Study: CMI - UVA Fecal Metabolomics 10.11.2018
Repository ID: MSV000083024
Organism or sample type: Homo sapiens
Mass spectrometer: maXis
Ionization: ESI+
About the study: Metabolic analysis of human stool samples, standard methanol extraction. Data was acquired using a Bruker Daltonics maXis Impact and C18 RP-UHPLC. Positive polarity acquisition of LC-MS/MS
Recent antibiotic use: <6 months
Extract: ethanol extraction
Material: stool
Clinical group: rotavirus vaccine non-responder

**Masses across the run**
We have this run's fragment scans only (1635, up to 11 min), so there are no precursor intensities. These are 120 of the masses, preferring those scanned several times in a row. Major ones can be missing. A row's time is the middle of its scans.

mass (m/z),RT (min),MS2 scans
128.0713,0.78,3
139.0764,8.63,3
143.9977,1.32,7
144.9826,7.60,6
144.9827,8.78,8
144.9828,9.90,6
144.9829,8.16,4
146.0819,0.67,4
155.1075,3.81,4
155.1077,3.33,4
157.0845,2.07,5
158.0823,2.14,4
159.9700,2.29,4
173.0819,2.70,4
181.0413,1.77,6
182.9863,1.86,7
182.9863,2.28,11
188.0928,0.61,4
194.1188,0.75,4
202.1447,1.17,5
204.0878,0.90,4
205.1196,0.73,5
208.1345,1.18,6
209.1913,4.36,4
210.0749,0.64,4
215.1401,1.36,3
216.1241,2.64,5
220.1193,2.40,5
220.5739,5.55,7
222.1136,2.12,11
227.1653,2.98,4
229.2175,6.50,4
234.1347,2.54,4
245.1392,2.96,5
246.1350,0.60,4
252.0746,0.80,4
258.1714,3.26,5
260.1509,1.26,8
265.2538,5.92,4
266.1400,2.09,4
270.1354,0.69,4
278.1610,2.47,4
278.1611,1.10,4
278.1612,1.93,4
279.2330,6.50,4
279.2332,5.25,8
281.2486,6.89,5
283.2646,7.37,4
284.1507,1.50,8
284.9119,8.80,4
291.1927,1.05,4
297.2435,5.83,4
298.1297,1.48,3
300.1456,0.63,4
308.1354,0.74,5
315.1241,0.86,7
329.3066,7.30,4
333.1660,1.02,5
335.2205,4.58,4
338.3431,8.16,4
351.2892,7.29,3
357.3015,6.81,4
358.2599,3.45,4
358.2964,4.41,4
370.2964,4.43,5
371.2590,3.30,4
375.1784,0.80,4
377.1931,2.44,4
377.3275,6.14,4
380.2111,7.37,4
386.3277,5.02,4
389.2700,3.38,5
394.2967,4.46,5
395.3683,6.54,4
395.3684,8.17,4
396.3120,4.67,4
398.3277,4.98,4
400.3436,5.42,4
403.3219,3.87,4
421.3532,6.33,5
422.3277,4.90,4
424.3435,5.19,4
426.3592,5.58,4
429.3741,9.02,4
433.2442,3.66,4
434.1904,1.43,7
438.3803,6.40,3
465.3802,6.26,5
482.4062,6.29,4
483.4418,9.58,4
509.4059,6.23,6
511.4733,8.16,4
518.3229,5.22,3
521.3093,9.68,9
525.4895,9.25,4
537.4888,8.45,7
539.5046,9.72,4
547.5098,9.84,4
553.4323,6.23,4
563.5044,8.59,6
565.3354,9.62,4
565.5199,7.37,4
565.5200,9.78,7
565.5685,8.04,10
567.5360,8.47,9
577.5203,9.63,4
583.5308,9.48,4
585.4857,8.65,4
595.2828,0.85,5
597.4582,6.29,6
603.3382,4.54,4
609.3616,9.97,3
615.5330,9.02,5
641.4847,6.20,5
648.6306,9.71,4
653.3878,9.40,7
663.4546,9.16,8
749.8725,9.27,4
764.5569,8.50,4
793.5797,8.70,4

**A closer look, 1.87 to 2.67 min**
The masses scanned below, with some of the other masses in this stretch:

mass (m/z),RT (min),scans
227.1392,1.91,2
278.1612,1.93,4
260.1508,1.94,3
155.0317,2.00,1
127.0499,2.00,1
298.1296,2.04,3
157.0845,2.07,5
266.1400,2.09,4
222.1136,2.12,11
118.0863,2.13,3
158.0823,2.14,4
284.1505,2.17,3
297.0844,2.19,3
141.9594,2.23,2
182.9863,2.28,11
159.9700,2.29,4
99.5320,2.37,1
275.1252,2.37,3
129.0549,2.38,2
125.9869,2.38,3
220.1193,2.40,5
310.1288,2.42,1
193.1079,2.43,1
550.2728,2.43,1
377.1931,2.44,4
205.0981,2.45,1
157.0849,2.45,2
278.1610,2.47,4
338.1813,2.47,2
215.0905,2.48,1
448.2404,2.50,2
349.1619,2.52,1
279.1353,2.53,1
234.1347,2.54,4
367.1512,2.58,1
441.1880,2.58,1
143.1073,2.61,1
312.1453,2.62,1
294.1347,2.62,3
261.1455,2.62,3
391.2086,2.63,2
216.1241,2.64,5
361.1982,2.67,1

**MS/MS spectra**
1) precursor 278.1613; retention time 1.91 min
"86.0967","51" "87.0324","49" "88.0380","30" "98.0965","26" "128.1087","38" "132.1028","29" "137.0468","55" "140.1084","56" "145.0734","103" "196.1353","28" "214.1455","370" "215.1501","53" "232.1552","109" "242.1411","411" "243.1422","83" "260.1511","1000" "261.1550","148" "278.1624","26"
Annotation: C12H24NO6+; most likely C12H23NO6 as [M+H]+. No structure assigned.
Assigned peaks: m/z 86.0967 C5H12N+ | m/z 140.1084 C8H14NO+ | m/z 214.1455 C11H20NO3+ (CH2O2 + H2O lost) | m/z 232.1552 C11H22NO4+ (CH2O2 lost) | m/z 242.1411 C12H20NO4+ (2 H2O lost) | m/z 260.1511 C12H22NO5+ (H2O lost) | m/z 278.1624 precursor

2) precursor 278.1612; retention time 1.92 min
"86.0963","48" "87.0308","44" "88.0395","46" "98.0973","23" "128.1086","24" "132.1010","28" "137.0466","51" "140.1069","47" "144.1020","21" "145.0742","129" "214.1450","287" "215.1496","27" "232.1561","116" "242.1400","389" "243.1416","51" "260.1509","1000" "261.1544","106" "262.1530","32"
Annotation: C12H24NO6+; most likely C12H23NO6 as [M+H]+. No structure assigned.
Assigned peaks: m/z 86.0963 C5H12N+ | m/z 88.0395 C3H6NO2+ | m/z 140.1069 C8H14NO+ | m/z 214.1450 C11H20NO3+ (CH2O2 + H2O lost) | m/z 232.1561 C11H22NO4+ (CH2O2 lost) | m/z 242.1400 C12H20NO4+ (2 H2O lost) | m/z 260.1509 C12H22NO5+ (H2O lost)

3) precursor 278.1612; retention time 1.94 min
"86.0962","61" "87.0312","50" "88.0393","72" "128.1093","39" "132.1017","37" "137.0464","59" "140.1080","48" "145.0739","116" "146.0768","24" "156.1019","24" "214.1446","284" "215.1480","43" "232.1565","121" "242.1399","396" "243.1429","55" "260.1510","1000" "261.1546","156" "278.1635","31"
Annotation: C12H24NO6+; most likely C12H23NO6 as [M+H]+. No structure assigned.
Assigned peaks: m/z 86.0962 C5H12N+ | m/z 88.0393 C3H6NO2+ | m/z 140.1080 C8H14NO+ | m/z 214.1446 C11H20NO3+ (CH2O2 + H2O lost) | m/z 232.1565 C11H22NO4+ (CH2O2 lost) | m/z 242.1399 C12H20NO4+ (2 H2O lost) | m/z 260.1510 C12H22NO5+ (H2O lost) | m/z 278.1635 precursor

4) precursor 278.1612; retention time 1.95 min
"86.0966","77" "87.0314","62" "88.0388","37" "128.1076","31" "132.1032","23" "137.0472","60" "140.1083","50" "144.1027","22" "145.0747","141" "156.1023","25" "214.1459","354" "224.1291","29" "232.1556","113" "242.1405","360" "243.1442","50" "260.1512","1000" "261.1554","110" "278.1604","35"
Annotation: C12H24NO6+; most likely C12H23NO6 as [M+H]+. No structure assigned.
Assigned peaks: m/z 86.0966 C5H12N+ | m/z 140.1083 C8H14NO+ | m/z 214.1459 C11H20NO3+ (CH2O2 + H2O lost) | m/z 232.1556 C11H22NO4+ (CH2O2 lost) | m/z 242.1405 C12H20NO4+ (2 H2O lost) | m/z 260.1512 C12H22NO5+ (H2O lost) | m/z 278.1604 precursor

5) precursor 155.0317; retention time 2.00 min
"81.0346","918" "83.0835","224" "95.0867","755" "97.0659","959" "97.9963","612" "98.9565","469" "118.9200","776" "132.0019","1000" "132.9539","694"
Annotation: Unknown.

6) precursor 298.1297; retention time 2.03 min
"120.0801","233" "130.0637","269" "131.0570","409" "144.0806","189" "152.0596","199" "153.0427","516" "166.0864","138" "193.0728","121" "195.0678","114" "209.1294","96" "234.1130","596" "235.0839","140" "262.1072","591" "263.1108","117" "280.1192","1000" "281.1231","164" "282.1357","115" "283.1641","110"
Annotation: Ion formula C14H20NO6+; adduct and structure open.
Assigned peaks: m/z 144.0806 C10H10N+ | m/z 153.0427 C7H7NO3+• | m/z 166.0864 C9H12NO2+ | m/z 193.0728 C10H11NO3+• | m/z 195.0678 C13H9NO+• | m/z 234.1130 C13H16NO3+ (CH2O2 + H2O lost) | m/z 235.0839 C12H13NO4+• | m/z 262.1072 C14H16NO4+ (2 H2O lost) | m/z 280.1192 C14H18NO5+ (H2O lost)

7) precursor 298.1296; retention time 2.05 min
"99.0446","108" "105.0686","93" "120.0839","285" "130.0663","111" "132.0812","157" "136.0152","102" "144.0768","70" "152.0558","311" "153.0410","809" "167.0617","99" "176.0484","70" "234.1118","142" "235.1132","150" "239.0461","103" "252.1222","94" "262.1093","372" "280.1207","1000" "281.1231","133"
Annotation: Ion formula C14H20NO6+; adduct and structure open.
Assigned peaks: m/z 99.0446 C5H7O2+ | m/z 130.0663 C9H8N+ | m/z 132.0812 C9H10N+ | m/z 136.0152 C7H4O3+• | m/z 152.0558 C4H10NO5+ | m/z 262.1093 C14H16NO4+ (2 H2O lost) | m/z 280.1207 C14H18NO5+ (H2O lost)

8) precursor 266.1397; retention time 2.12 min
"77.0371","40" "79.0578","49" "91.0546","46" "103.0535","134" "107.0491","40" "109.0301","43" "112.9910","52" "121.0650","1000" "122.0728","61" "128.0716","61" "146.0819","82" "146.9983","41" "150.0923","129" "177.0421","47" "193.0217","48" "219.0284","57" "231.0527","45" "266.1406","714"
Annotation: Ion formula C14H20NO4+; adduct and structure open.
Assigned peaks: m/z 91.0546 C7H7+ | m/z 107.0491 C7H7O+ | m/z 121.0650 C8H9O+ | m/z 128.0716 C6H10NO2+ | m/z 146.0819 C6H12NO3+ | m/z 150.0923 C9H12NO+ | m/z 266.1406 precursor

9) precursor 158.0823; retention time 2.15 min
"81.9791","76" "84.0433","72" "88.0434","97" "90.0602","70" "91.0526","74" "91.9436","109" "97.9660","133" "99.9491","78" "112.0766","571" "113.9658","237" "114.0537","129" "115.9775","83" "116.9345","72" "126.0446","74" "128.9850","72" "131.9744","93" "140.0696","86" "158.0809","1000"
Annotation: Ion formula C7H12NO3+; adduct and structure open.

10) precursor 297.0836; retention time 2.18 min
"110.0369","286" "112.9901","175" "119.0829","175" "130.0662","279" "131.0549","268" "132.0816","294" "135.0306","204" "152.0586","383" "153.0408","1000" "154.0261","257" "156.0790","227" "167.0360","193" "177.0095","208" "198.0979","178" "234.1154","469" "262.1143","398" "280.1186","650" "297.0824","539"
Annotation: Mass differences fit C6H10O5 to 135.0306. Fragments with one fitting formula: 132.0816 C9H10N+.

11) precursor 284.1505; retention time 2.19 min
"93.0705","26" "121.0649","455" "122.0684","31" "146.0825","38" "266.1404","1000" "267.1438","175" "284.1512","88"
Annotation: C14H22NO5+; most likely C14H21NO5 as [M+H]+. No structure assigned.
Assigned peaks: m/z 121.0649 C8H9O+ | m/z 266.1404 C14H20NO4+ (H2O lost) | m/z 284.1512 precursor

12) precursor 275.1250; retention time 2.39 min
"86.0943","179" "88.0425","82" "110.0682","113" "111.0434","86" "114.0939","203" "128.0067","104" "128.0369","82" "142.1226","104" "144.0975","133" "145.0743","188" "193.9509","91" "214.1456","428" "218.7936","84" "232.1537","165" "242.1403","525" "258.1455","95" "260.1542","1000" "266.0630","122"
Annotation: Best ion formula, uncertain: C11H19N2O6+. A better scan would help confirm this. Some main peaks are unassigned, so the spectrum may be mixed.

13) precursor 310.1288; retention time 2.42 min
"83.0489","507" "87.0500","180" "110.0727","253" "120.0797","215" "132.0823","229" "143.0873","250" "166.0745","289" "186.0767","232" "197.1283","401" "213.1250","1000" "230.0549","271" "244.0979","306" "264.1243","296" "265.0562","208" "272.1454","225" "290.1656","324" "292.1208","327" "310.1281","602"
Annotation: Mass differences fit CH2O2 to 264.1243.

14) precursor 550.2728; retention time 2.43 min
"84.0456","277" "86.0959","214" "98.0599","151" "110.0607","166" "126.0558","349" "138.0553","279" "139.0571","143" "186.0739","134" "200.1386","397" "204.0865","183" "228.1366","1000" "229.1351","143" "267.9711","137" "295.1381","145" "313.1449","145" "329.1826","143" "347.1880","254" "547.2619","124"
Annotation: C22H40N5O11+; most likely C22H39N5O11 as [M+H]+. No structure assigned. A better scan would help confirm this.
Assigned peaks: m/z 84.0456 C4H6NO+ | m/z 86.0959 C5H12N+ | m/z 98.0599 C5H8NO+ | m/z 110.0607 C6H8NO+ | m/z 126.0558 C6H8NO2+ | m/z 138.0553 C7H8NO2+ | m/z 204.0865 C8H14NO5+ | m/z 229.1351 C14H17N2O+ | m/z 313.1449 C19H21O4+

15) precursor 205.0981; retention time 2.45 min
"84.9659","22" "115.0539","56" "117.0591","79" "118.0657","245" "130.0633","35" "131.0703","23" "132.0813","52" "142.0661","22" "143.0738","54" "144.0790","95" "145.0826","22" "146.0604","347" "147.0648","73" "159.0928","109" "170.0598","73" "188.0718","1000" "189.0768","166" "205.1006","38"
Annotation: C11H12N2O2, [M+H]+: Tryptophan or an isomer (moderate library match). NC(Cc1c[nH]c2ccccc12)C(=O)O Alternative with the same formula: O=C(O)CNCc1c[nH]c2ccccc12.
Assigned peaks: m/z 115.0539 C9H7+ (C2H6N2O2 lost) | m/z 118.0657 C8H8N+ (C3H5NO2 lost) | m/z 132.0813 C9H10N+ (C2H3NO2 lost) | m/z 142.0661 C10H8N+ (CH5NO2 lost) | m/z 146.0604 C9H8NO+ (C2H5NO lost) | m/z 159.0928 C10H11N2+ (CH2O2 lost) | m/z 170.0598 C11H8NO+ (H2O + NH3 lost) | m/z 188.0718 C11H10NO2+ (NH3 lost)

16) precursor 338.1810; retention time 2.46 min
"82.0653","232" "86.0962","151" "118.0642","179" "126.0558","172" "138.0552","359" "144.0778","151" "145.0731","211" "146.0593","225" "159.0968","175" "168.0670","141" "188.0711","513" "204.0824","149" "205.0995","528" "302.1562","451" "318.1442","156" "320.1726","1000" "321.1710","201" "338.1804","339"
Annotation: Fragments with one fitting formula: 168.0670 C8H10NO3+, 126.0558 C6H8NO2+, 86.0962 C5H12N+, 82.0653 C5H8N+. Commonly read as 86.0962 (leucine or isoleucine immonium), though other structures fit.

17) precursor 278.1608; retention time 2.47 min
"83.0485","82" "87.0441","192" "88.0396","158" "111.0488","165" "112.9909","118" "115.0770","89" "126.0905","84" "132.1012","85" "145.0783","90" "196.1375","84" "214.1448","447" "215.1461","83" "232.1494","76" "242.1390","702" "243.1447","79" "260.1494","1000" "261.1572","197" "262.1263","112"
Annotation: C12H24NO6+; most likely C12H23NO6 as [M+H]+. No structure assigned.
Assigned peaks: m/z 83.0485 C5H7O+ | m/z 87.0441 C4H7O2+ | m/z 88.0396 C3H6NO2+ | m/z 214.1448 C11H20NO3+ (CH2O2 + H2O lost) | m/z 242.1390 C12H20NO4+ (2 H2O lost) | m/z 260.1494 C12H22NO5+ (H2O lost)

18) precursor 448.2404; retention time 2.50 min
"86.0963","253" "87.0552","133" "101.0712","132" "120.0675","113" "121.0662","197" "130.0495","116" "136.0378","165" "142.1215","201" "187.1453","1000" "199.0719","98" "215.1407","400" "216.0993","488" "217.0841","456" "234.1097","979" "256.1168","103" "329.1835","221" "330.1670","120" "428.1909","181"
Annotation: C18H34N5O8+; most likely C18H33N5O8 as [M+H]+. No structure assigned.
Assigned peaks: m/z 86.0963 C5H12N+ | m/z 87.0552 C3H7N2O+ | m/z 101.0712 C4H9N2O+ | m/z 121.0662 C8H9O+ | m/z 130.0495 C5H8NO3+ | m/z 187.1453 C9H19N2O2+ | m/z 199.0719 C8H11N2O4+ | m/z 215.1407 C10H19N2O3+ | m/z 216.0993 C8H14N3O4+ | m/z 217.0841 C11H11N3O2+• | m/z 234.1097 C8H16N3O5+ | m/z 329.1835 C14H25N4O5+ | m/z 330.1670 C14H24N3O6+
Chance of each structure for C18H33N5O8 [M+H]+: 7% CCC(C)C(NC(=O)C(N)C(C)O)C(=O)NC(CC(N)=O)C(=O)NC(C(=O)O)C(C)O (in silico) | 4% CC(C)CC(NC(=O)C(N)C(C)O)C(=O)NC(CC(N)=O)C(=O)NC(C(=O)O)C(C)O (in silico) | 89% not listed

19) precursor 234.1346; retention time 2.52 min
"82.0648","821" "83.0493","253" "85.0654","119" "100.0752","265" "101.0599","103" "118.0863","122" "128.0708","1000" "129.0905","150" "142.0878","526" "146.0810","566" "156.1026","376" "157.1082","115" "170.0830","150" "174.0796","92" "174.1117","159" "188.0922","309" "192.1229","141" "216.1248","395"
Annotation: C10H20NO5+; most likely C10H19NO5 as [M+H]+. No structure assigned.
Assigned peaks: m/z 82.0648 C5H8N+ | m/z 83.0493 C5H7O+ | m/z 85.0654 C5H9O+ | m/z 100.0752 C5H10NO+ | m/z 101.0599 C5H9O2+ | m/z 118.0863 C5H12NO2+ | m/z 128.0708 C6H10NO2+ | m/z 129.0905 C7H13O2+ | m/z 142.0878 C7H12NO2+ (C3H8O3 lost) | m/z 146.0810 C6H12NO3+ (C4H8O2 lost) | m/z 156.1026 C8H14NO2+ (C2H6O3 lost) | m/z 188.0922 C8H14NO4+ (C2H6O lost) | m/z 192.1229 C8H18NO4+ (C2H2O lost) | m/z 216.1248 C10H18NO4+ (H2O lost)

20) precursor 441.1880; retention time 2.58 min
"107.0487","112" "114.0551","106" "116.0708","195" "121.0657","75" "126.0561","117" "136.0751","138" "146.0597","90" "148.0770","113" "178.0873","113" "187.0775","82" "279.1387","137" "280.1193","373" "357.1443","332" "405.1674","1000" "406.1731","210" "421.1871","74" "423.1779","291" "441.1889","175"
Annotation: C20H29N2O9+; most likely C20H28N2O9 as [M+H]+. No structure assigned. Likely class: Carboxylic acids and derivatives.
Assigned peaks: m/z 107.0487 C7H7O+ | m/z 114.0551 C5H8NO2+ | m/z 116.0708 C5H10NO2+ | m/z 121.0657 C8H9O+ | m/z 126.0561 C6H8NO2+ | m/z 146.0597 C9H8NO+ | m/z 148.0770 C9H10NO+ | m/z 178.0873 C10H12NO2+ | m/z 279.1387 C19H19O2+ | m/z 280.1193 C14H18NO5+ | m/z 357.1443 C19H21N2O5+ | m/z 405.1674 C20H25N2O7+ (2 H2O lost) | m/z 423.1779 C20H27N2O8+ (H2O lost) | m/z 441.1889 precursor
Chance of each structure for C20H28N2O9 [M+H]+: 7% O=C(CNC(Cc1ccc(O)cc1)C(=O)N1CCCC1C(=O)O)C(O)C(O)C(O)CO (in silico) | 6% O=C(O)C1CCCN1C(=O)C(Cc1ccc(O)cc1)NCC1(O)OC(CO)C(O)C1O (in silico) | 87% not listed

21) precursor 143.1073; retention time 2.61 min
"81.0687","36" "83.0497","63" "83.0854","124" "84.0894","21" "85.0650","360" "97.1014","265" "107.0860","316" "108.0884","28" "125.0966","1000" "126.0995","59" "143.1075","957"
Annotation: C8H15O2+; most likely C8H14O2 as [M+H]+. No structure assigned.
Assigned peaks: m/z 83.0497 C5H7O+ (C3H8O lost) | m/z 83.0854 C6H11+ (C2H4O2 lost) | m/z 85.0650 C5H9O+ (C3H6O lost) | m/z 97.1014 C7H13+ (CH2O2 lost) | m/z 107.0860 C8H11+ (2 H2O lost) | m/z 125.0966 C8H13O+ (H2O lost) | m/z 143.1075 precursor

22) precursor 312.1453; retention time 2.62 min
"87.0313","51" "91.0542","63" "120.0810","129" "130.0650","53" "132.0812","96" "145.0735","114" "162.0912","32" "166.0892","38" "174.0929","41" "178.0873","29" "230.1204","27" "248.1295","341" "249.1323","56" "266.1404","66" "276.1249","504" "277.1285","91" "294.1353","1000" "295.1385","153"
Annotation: C15H22NO6+; most likely C15H21NO6 as [M+H]+. No structure assigned.
Assigned peaks: m/z 91.0542 C7H7+ | m/z 120.0810 C8H10N+ | m/z 130.0650 C9H8N+ | m/z 132.0812 C9H10N+ | m/z 174.0929 C11H12NO+ | m/z 248.1295 C14H18NO3+ (CH2O2 + H2O lost) | m/z 266.1404 C14H20NO4+ (CH2O2 lost) | m/z 276.1249 C15H18NO4+ (2 H2O lost) | m/z 294.1353 C15H20NO5+ (H2O lost)
Chance of each structure for C15H21NO6 [M+H]+: 13% CC1OC(O)(CNC(Cc2ccccc2)C(=O)O)C(O)C1O (in silico) | 87% not listed

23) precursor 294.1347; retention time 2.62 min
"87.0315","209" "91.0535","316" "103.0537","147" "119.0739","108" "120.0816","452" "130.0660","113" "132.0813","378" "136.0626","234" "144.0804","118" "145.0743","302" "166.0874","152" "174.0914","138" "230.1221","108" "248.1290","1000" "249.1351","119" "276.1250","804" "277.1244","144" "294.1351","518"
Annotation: Comes out with scan 22, and together they fit one molecule, C15H21NO6, as [M+H]+ there and [M+H-H2O]+ here. The ion is then C15H20NO5+.
Assigned peaks: m/z 103.0537 C8H7+ | m/z 119.0739 C8H9N+• | m/z 120.0816 C8H10N+ | m/z 130.0660 C9H8N+ | m/z 132.0813 C9H10N+ | m/z 144.0804 C10H10N+ | m/z 166.0874 C9H12NO2+ | m/z 174.0914 C11H12NO+ | m/z 248.1290 C14H18NO3+ (CH2O2 lost) | m/z 276.1250 C15H18NO4+ (H2O lost) | m/z 294.1351 precursor

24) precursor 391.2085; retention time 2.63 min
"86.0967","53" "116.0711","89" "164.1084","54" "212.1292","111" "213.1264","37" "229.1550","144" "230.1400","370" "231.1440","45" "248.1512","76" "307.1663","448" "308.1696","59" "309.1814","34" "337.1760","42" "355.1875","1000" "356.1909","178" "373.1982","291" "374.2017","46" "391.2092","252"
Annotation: C17H31N2O8+; most likely C17H30N2O8 as [M+H]+. No structure assigned.
Assigned peaks: m/z 86.0967 C5H12N+ | m/z 116.0711 C5H10NO2+ | m/z 164.1084 C10H14NO+ | m/z 212.1292 C11H18NO3+ | m/z 229.1550 C11H21N2O3+ | m/z 230.1400 C11H20NO4+ | m/z 248.1512 C11H22NO5+ | m/z 307.1663 C16H23N2O4+ | m/z 337.1760 C17H25N2O5+ (3 H2O lost) | m/z 355.1875 C17H27N2O6+ (2 H2O lost) | m/z 373.1982 C17H29N2O7+ (H2O lost) | m/z 391.2092 precursor
Chance of each structure for C17H30N2O8 [M+H]+: 17% CC(C)CC(NCC(=O)C(O)C(O)C(O)CO)C(=O)N1CCCC1C(=O)O (in silico) | 3% CCC(C)C(NCC(=O)C(O)C(O)C(O)CO)C(=O)N1CCCC1C(=O)O (in silico) | 80% not listed

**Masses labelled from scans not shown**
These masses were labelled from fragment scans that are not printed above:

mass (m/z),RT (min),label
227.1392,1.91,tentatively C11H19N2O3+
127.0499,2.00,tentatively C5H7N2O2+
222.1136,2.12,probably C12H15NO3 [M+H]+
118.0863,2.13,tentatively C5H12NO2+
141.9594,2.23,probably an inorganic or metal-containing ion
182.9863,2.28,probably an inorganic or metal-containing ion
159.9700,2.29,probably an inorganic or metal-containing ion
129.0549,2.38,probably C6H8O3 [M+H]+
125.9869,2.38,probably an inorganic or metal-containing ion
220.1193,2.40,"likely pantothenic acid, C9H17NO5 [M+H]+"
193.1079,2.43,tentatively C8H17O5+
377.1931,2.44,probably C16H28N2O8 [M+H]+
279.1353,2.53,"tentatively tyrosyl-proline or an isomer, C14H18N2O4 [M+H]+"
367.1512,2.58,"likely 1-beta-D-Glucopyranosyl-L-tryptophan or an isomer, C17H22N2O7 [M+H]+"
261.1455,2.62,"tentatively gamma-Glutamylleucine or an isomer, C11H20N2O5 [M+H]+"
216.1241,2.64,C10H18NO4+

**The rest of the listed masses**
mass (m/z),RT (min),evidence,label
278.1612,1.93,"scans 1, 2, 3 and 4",probably C12H23NO6 [M+H]+
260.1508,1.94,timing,probably [M+H-H2O]+ of the molecule that gives 278.1612 (C12H23NO6)
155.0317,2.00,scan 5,unknown
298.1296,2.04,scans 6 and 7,C14H20NO6+
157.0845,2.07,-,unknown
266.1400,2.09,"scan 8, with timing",probably [M+H-H2O]+ of the molecule that gives 284.1505 (C14H21NO5)
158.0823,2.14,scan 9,probably C7H12NO3+
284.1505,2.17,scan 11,probably C14H21NO5 [M+H]+
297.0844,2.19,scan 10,unknown
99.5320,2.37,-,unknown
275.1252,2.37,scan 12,tentatively C11H19N2O6+ (the spectrum may be mixed)
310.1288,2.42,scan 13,unknown
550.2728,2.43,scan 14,probably C22H39N5O11 [M+H]+
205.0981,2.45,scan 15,"tentatively Tryptophan or an isomer, C11H12N2O2 [M+H]+"
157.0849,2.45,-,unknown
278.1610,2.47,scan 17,probably C12H23NO6 [M+H]+
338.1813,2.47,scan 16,unknown
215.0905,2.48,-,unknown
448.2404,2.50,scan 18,probably C18H33N5O8 [M+H]+
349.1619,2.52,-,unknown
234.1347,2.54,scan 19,probably C10H19NO5 [M+H]+
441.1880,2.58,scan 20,probably C20H28N2O9 [M+H]+
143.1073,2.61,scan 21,probably C8H14O2 [M+H]+
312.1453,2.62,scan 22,probably C15H21NO6 [M+H]+
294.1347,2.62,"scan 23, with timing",probably [M+H-H2O]+ of the molecule that gives 312.1453 (C15H21NO6)
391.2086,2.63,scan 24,probably C17H30N2O8 [M+H]+
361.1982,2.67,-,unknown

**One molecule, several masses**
- At 1.93 min, 2 masses probably come from one molecule, C12H23NO6: 278.1612 [M+H]+ and 260.1508 [M+H-H2O]+.
- At 2.17 min, 2 masses probably come from one molecule, C14H21NO5: 284.1505 [M+H]+ and 266.1400 [M+H-H2O]+.
- At 2.62 min, 2 masses probably come from one molecule, C15H21NO6: 312.1453 [M+H]+ and 294.1347 [M+H-H2O]+.